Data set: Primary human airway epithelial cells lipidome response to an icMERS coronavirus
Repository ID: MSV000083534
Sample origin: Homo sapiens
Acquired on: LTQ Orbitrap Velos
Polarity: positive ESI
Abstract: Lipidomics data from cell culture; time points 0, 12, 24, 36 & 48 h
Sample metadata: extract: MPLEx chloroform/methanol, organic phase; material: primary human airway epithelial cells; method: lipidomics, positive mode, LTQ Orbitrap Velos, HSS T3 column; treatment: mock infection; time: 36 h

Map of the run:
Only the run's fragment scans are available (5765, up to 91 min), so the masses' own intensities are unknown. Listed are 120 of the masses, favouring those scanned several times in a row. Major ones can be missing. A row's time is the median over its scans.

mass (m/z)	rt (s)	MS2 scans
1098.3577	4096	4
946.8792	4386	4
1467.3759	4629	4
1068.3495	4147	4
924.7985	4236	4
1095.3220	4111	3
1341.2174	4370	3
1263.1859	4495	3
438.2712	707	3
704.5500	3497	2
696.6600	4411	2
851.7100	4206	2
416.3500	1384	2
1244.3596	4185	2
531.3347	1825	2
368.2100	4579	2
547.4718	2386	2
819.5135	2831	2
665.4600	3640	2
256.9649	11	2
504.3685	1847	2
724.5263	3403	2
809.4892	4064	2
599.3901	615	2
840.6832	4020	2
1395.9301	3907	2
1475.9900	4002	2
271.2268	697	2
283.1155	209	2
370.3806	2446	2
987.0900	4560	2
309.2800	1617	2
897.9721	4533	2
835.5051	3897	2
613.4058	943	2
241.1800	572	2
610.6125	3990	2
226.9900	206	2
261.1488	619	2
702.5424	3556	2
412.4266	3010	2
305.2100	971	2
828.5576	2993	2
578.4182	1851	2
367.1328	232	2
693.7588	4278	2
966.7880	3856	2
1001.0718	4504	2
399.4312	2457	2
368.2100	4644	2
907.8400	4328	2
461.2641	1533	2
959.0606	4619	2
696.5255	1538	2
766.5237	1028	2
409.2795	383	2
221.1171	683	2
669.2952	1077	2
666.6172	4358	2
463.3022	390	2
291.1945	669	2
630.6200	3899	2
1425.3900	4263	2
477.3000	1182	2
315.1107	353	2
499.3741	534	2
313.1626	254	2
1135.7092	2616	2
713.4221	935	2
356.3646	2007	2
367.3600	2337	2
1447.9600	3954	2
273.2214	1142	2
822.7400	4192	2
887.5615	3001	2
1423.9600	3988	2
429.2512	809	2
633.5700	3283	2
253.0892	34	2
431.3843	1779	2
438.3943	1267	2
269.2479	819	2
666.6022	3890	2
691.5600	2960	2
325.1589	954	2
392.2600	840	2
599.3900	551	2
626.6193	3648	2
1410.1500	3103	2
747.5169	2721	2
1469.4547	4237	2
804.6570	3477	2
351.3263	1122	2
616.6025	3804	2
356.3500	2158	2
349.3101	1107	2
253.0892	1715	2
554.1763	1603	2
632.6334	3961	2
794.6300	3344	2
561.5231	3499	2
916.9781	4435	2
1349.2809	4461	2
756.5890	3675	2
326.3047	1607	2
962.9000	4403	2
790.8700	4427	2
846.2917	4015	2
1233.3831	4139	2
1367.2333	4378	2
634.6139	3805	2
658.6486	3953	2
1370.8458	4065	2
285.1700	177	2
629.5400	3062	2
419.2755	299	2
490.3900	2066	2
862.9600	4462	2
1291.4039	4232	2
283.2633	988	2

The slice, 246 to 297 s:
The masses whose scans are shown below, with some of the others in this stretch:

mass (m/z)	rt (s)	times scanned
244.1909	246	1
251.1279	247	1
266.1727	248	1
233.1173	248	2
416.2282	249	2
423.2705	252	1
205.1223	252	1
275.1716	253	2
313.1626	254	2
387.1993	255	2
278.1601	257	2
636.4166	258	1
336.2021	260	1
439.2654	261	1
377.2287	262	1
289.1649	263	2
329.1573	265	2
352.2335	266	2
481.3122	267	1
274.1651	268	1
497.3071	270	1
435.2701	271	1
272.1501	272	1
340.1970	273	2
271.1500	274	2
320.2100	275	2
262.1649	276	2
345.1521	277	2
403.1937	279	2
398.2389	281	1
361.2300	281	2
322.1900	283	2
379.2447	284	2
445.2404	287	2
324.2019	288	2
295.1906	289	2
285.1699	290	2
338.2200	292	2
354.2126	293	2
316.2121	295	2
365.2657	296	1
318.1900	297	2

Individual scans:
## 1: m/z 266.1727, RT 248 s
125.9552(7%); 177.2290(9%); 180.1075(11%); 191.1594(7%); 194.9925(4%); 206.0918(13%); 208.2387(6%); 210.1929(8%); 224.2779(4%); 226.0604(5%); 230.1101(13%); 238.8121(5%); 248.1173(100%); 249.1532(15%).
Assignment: The ion is C13H25NNaO3+. This ion alone may not settle the call.

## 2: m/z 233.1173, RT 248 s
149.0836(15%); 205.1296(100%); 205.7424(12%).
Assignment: The ion is C14H17O3+. This scan alone may not settle the call. Much of the strong signal is not assigned to this ion.

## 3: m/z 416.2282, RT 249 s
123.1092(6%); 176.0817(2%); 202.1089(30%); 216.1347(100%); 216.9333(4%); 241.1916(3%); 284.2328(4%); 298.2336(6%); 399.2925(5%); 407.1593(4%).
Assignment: C20H34NO8+; most likely C20H33NO8 as [M+H]+. No structure assigned. This scan alone may not settle the call.
Chance of each structure for C20H33NO8 [M+H]+: COC(=O)CCC(=O)OCCN1C(C)(C)CC(OC(=O)CCC(=O)O)CC1(C)C (in silico) 0.16; not listed 0.84
Assigned peaks: 202.1089 C9H16NO4+

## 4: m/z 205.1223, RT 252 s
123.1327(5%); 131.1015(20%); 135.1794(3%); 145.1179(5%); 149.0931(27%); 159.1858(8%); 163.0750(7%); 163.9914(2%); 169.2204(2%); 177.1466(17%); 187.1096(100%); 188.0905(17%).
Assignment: C13H17O2+; most likely C13H16O2 as [M+H]+. No structure assigned.

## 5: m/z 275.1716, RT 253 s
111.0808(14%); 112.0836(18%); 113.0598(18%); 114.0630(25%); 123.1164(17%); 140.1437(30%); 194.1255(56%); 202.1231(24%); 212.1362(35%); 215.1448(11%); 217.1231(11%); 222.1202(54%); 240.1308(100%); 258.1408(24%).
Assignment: Small ions: 140.1437 C9H18N+, 123.1164 C9H15+.

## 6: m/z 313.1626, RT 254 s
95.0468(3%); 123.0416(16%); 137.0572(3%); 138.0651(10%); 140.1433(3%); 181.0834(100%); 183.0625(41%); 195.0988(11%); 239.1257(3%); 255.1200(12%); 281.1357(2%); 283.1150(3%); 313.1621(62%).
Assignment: C14H26NaO6+; most likely C14H26O6 as [M+Na]+. No structure assigned.
Assigned peaks: 123.0416 C5H8NaO2+; 181.0834 C8H14NaO3+; 183.0625 C7H12NaO4+; 195.0988 C9H16NaO3+; 255.1200 C11H20NaO5+ (C3H6O lost); 313.1621 precursor

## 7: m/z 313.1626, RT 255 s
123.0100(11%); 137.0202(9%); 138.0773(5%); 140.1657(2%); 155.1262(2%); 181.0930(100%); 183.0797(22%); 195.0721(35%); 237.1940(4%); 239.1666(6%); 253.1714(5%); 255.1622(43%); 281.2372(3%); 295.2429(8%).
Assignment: Best ion formula, uncertain: C14H26NaO6+. This scan alone may not settle the call. Much of the strong signal is not assigned to this ion.

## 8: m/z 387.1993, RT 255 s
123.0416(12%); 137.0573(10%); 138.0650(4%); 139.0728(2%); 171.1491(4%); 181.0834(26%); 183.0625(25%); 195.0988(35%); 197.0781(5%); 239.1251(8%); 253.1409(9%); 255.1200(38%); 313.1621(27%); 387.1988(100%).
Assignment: C17H32NaO8+; most likely C17H32O8 as [M+Na]+. No structure assigned.
Assigned peaks: 123.0416 C5H8NaO2+; 137.0573 C6H10NaO2+; 139.0728 C6H12NaO2+; 181.0834 C8H14NaO3+; 183.0625 C7H12NaO4+; 195.0988 C9H16NaO3+; 197.0781 C8H14NaO4+; 239.1251 C11H20NaO4+; 253.1409 C12H22NaO4+; 255.1200 C11H20NaO5+; 313.1621 C14H26NaO6+ (C3H6O2 lost); 387.1988 precursor

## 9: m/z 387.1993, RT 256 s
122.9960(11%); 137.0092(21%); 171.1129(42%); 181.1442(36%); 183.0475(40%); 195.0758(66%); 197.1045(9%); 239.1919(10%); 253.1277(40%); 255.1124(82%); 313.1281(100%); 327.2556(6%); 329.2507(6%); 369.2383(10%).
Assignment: Best ion formula, uncertain: C17H32NaO8+. This scan alone may not settle the call.

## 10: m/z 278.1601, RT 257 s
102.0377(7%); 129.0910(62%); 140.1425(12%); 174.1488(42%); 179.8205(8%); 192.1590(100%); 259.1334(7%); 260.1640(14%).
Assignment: Mass differences fit C3H2O3 to 192.1590. Formula candidates: C12H24NO6+, score 0.65. If C12H24NO6+: fragments: 192.1590 C9H22NO3+, 174.1488 C9H20NO2+, 140.1425 C9H18N+, 129.0910 C7H13O2+.

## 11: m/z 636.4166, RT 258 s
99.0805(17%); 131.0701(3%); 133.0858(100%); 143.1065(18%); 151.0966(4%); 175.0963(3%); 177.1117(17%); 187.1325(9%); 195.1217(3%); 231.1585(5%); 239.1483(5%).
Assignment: Best ion formula, uncertain: C28H62NO14+.
Chance of each structure for C28H58O14 [M+NH4]+: OCCOCCOCCOCCOCCOCCOCCCCOCCOCCOCCOCCOCCOCCO (in silico) 0.08; OCCOCCOCCOCCOCCOCCCCOCCOCCOCCOCCOCCOCCOCCO (in silico) 0.03; not listed 0.89
Assigned peaks: 99.0805 C6H11O+; 133.0858 C6H13O3+; 143.1065 C8H15O2+; 151.0966 C6H15O4+; 177.1117 C8H17O4+; 187.1325 C10H19O3+; 231.1585 C12H23O4+; 239.1483 C10H23O6+

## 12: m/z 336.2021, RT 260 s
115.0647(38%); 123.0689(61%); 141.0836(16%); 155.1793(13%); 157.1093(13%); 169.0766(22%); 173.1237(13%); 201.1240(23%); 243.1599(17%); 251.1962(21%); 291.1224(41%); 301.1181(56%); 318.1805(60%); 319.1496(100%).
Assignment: Small ions: 155.1793 C11H23+.

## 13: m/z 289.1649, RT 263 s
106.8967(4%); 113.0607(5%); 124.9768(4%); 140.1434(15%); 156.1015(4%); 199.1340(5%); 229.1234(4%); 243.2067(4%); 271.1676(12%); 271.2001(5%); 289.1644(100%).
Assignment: Small ions: 140.1434 C9H18N+, 113.0607 C6H9O2+.

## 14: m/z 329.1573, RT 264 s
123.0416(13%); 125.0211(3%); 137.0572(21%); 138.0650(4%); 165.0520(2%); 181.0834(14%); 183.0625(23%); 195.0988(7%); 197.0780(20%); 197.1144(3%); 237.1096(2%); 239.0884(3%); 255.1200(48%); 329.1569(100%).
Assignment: Formula candidates: C14H26NaO7+, score 0.14.

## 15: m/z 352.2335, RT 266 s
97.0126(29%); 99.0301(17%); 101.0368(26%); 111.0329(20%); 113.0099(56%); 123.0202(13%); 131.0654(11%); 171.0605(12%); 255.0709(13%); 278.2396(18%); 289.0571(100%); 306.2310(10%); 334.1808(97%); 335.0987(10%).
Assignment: The ion is C16H34NO7+. This scan alone may not settle the call. Much of the strong signal is not assigned to this ion.

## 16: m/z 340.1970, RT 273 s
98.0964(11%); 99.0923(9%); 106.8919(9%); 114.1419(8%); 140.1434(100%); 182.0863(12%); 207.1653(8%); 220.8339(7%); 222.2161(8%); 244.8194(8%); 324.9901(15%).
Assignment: Best ion formula, uncertain: C14H30NO8+. This ion alone may not settle the call.

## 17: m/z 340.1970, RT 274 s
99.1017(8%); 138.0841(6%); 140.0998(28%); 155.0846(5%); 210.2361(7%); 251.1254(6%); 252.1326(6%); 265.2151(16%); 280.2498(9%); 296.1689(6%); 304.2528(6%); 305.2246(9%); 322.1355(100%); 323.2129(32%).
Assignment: Best ion formula, uncertain: C14H30NO8+. This ion alone may not settle the call. Much of the strong signal is not assigned to this ion.

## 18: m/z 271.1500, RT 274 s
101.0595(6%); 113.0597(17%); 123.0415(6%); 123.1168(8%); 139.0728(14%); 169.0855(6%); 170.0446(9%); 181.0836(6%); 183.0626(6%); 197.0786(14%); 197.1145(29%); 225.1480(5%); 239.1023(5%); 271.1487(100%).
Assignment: Unassigned.

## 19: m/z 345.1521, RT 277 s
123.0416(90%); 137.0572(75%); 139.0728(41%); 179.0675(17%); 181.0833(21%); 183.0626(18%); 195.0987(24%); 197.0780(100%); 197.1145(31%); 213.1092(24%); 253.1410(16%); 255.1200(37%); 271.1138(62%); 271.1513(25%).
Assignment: C14H26NaO8+; most likely C14H26O8 as [M+Na]+. No structure assigned.
Assigned peaks: 123.0416 C5H8NaO2+; 137.0572 C6H10NaO2+; 139.0728 C6H12NaO2+; 179.0675 C8H12NaO3+; 181.0833 C8H14NaO3+; 183.0626 C7H12NaO4+; 195.0987 C9H16NaO3+; 197.0780 C8H14NaO4+; 197.1145 C9H18NaO3+; 213.1092 C9H18NaO4+; 253.1410 C12H22NaO4+ (C2H4O4 lost); 255.1200 C11H20NaO5+ (C3H6O3 lost); 271.1138 C11H20NaO6+ (C3H6O2 lost); 271.1513 C12H24NaO5+ (C2H2O3 lost)

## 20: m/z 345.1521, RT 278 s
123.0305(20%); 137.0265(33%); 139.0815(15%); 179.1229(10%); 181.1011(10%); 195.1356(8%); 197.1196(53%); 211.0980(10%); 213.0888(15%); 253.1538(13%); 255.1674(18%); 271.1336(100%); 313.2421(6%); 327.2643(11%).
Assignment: Best ion formula, uncertain: C14H26NaO8+. This scan alone may not settle the call. Much of the strong signal is not assigned to this ion.

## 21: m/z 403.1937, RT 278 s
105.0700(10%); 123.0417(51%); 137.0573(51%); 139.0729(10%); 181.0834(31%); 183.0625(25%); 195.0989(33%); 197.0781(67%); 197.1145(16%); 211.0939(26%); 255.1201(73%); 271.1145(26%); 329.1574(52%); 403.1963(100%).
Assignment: C17H32NaO9+; most likely C17H32O9 as [M+Na]+. No structure assigned.
Assigned peaks: 105.0700 C8H9+; 123.0417 C5H8NaO2+; 137.0573 C6H10NaO2+; 139.0729 C6H12NaO2+; 181.0834 C8H14NaO3+; 183.0625 C7H12NaO4+; 195.0989 C9H16NaO3+; 197.0781 C8H14NaO4+; 197.1145 C9H18NaO3+; 211.0939 C9H16NaO4+; 255.1201 C11H20NaO5+; 271.1145 C11H20NaO6+; 403.1963 precursor

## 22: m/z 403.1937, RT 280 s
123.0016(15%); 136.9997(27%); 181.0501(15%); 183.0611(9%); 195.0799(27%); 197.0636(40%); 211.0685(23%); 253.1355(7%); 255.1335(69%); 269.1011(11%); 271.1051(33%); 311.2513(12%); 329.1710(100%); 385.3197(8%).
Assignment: Best ion formula, uncertain: C17H32NaO9+. This scan alone may not settle the call. Much of the strong signal is not assigned to this ion.

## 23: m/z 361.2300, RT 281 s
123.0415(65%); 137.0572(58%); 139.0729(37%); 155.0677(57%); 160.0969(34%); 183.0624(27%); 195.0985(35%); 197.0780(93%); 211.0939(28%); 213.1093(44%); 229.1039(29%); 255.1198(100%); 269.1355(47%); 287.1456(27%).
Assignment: No annotation.

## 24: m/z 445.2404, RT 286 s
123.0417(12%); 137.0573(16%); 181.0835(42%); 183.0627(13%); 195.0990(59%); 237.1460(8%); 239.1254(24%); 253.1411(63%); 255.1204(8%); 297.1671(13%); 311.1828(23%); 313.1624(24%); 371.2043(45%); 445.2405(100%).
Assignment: Best ion formula, uncertain: C20H38NaO9+.
Assigned peaks: 123.0417 C5H8NaO2+; 137.0573 C6H10NaO2+; 181.0835 C8H14NaO3+; 183.0627 C7H12NaO4+; 195.0990 C9H16NaO3+; 237.1460 C12H22NaO3+; 239.1254 C11H20NaO4+; 253.1411 C12H22NaO4+; 255.1204 C11H20NaO5+; 297.1671 C14H26NaO5+; 311.1828 C15H28NaO5+; 313.1624 C14H26NaO6+; 445.2405 precursor

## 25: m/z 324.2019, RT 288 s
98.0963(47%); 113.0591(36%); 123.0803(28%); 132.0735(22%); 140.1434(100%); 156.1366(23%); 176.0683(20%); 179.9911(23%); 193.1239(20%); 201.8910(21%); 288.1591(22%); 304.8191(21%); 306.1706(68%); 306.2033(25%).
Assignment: Small ions: 140.1434 C9H18N+, 98.0963 C6H12N+.

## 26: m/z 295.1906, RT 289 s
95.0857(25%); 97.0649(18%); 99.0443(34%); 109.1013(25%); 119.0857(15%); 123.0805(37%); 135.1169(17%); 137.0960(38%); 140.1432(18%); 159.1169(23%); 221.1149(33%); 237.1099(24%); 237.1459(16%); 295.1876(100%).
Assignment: C17H27O4+; most likely C17H26O4 as [M+H]+. No structure assigned.
Assigned peaks: 95.0857 C7H11+; 97.0649 C6H9O+; 99.0443 C5H7O2+; 109.1013 C8H13+; 119.0857 C9H11+; 123.0805 C8H11O+; 135.1169 C10H15+; 137.0960 C9H13O+; 159.1169 C12H15+; 295.1876 precursor

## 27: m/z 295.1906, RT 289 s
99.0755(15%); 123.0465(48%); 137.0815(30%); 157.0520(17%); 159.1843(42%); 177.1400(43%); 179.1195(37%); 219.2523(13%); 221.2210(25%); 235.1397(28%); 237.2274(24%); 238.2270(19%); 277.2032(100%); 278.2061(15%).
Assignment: The ion is C17H27O4+. This scan alone may not settle the call. Much of the strong signal is not assigned to this ion.

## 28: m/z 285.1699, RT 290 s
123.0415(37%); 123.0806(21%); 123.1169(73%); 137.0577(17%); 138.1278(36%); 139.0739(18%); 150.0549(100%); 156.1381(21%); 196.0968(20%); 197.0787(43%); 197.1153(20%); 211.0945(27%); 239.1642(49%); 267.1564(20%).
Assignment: Mass differences fit CH2O2 to 239.1642, C6H10O5 to 123.1169. Small ions: 138.1278 C9H16N+, 123.1169 C9H15+.

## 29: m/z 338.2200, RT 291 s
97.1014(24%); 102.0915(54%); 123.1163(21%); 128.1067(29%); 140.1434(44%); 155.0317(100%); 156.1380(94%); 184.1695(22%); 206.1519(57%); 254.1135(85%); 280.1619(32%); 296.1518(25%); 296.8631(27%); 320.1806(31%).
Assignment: Small ions: 140.1434 C9H18N+, 97.1014 C7H13+.

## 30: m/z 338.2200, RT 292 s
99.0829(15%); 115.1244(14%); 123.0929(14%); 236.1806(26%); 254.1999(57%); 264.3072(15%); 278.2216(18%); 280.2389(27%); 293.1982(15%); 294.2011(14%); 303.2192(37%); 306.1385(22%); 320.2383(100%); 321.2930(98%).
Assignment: Mass differences fit CH3NO to 293.1982. Small ions: 123.0929 C7H11N2+.

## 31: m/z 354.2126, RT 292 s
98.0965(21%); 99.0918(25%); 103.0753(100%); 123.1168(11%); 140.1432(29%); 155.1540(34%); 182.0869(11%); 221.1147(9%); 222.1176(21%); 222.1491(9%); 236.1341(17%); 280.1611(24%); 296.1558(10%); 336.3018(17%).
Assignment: Small ions: 155.1540 C9H19N2+, 140.1432 C9H18N+, 123.1168 C9H15+, 99.0918 C5H11N2+, 98.0965 C6H12N+.

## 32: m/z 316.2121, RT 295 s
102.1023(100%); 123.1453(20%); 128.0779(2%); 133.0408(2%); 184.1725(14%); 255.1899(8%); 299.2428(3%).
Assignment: The ion is C16H30NO5+. This scan alone may not settle the call. Much of the strong signal is not assigned to this ion.

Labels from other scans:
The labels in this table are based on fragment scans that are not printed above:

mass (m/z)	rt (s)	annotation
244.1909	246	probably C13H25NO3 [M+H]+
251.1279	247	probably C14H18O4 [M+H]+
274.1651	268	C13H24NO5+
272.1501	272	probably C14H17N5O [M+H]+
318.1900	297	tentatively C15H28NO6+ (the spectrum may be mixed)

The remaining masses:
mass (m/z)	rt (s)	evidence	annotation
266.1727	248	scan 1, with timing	probably [M+Na]+ of the molecule that gives 244.1909 (C13H25NO3)
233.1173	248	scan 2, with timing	probably [M+H-H2O]+ of the molecule that gives 251.1279 (C14H18O4)
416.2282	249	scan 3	probably C20H33NO8 [M+H]+
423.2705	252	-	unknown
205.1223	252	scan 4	probably C13H16O2 [M+H]+
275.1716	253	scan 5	unknown
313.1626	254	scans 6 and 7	probably C14H26O6 [M+Na]+
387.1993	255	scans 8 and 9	probably C17H32O8 [M+Na]+
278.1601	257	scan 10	unknown
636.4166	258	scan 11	tentatively C28H62NO14+
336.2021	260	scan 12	unknown
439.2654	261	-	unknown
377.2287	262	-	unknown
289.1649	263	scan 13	unknown
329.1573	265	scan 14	unknown
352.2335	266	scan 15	probably C16H34NO7+ (the spectrum may be mixed)
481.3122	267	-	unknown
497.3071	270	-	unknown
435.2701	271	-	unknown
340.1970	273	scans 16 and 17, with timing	probably [M+NH4]+ of the molecule that gives 345.1521 (C14H26O8)
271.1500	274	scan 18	unknown
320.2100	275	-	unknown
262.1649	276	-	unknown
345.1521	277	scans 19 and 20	probably C14H26O8 [M+Na]+
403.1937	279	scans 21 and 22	probably C17H32O9 [M+Na]+
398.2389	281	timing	probably [M+NH4]+ of the molecule that gives 403.1937 (C17H32O9)
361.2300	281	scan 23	unknown
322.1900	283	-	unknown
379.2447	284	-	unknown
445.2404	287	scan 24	tentatively C20H38NaO9+
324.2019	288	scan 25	unknown
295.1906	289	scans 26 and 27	probably C17H26O4 [M+H]+
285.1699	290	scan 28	unknown
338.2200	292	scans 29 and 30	unknown
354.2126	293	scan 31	unknown
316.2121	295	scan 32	probably C16H30NO5+ (the spectrum may be mixed)
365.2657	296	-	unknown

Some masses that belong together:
- At 246 s, 2 masses probably come from one molecule, C13H25NO3: 244.1909 [M+H]+ and 266.1727 [M+Na]+.
- At 247 s, 2 masses probably come from one molecule, C14H18O4: 251.1279 [M+H]+ and 233.1173 [M+H-H2O]+.
- At 277 s, 2 masses probably come from one molecule, C14H26O8: 345.1521 [M+Na]+ and 340.1970 [M+NH4]+.
- At 279 s, 2 masses probably come from one molecule, C17H32O9: 403.1937 [M+Na]+ and 398.2389 [M+NH4]+.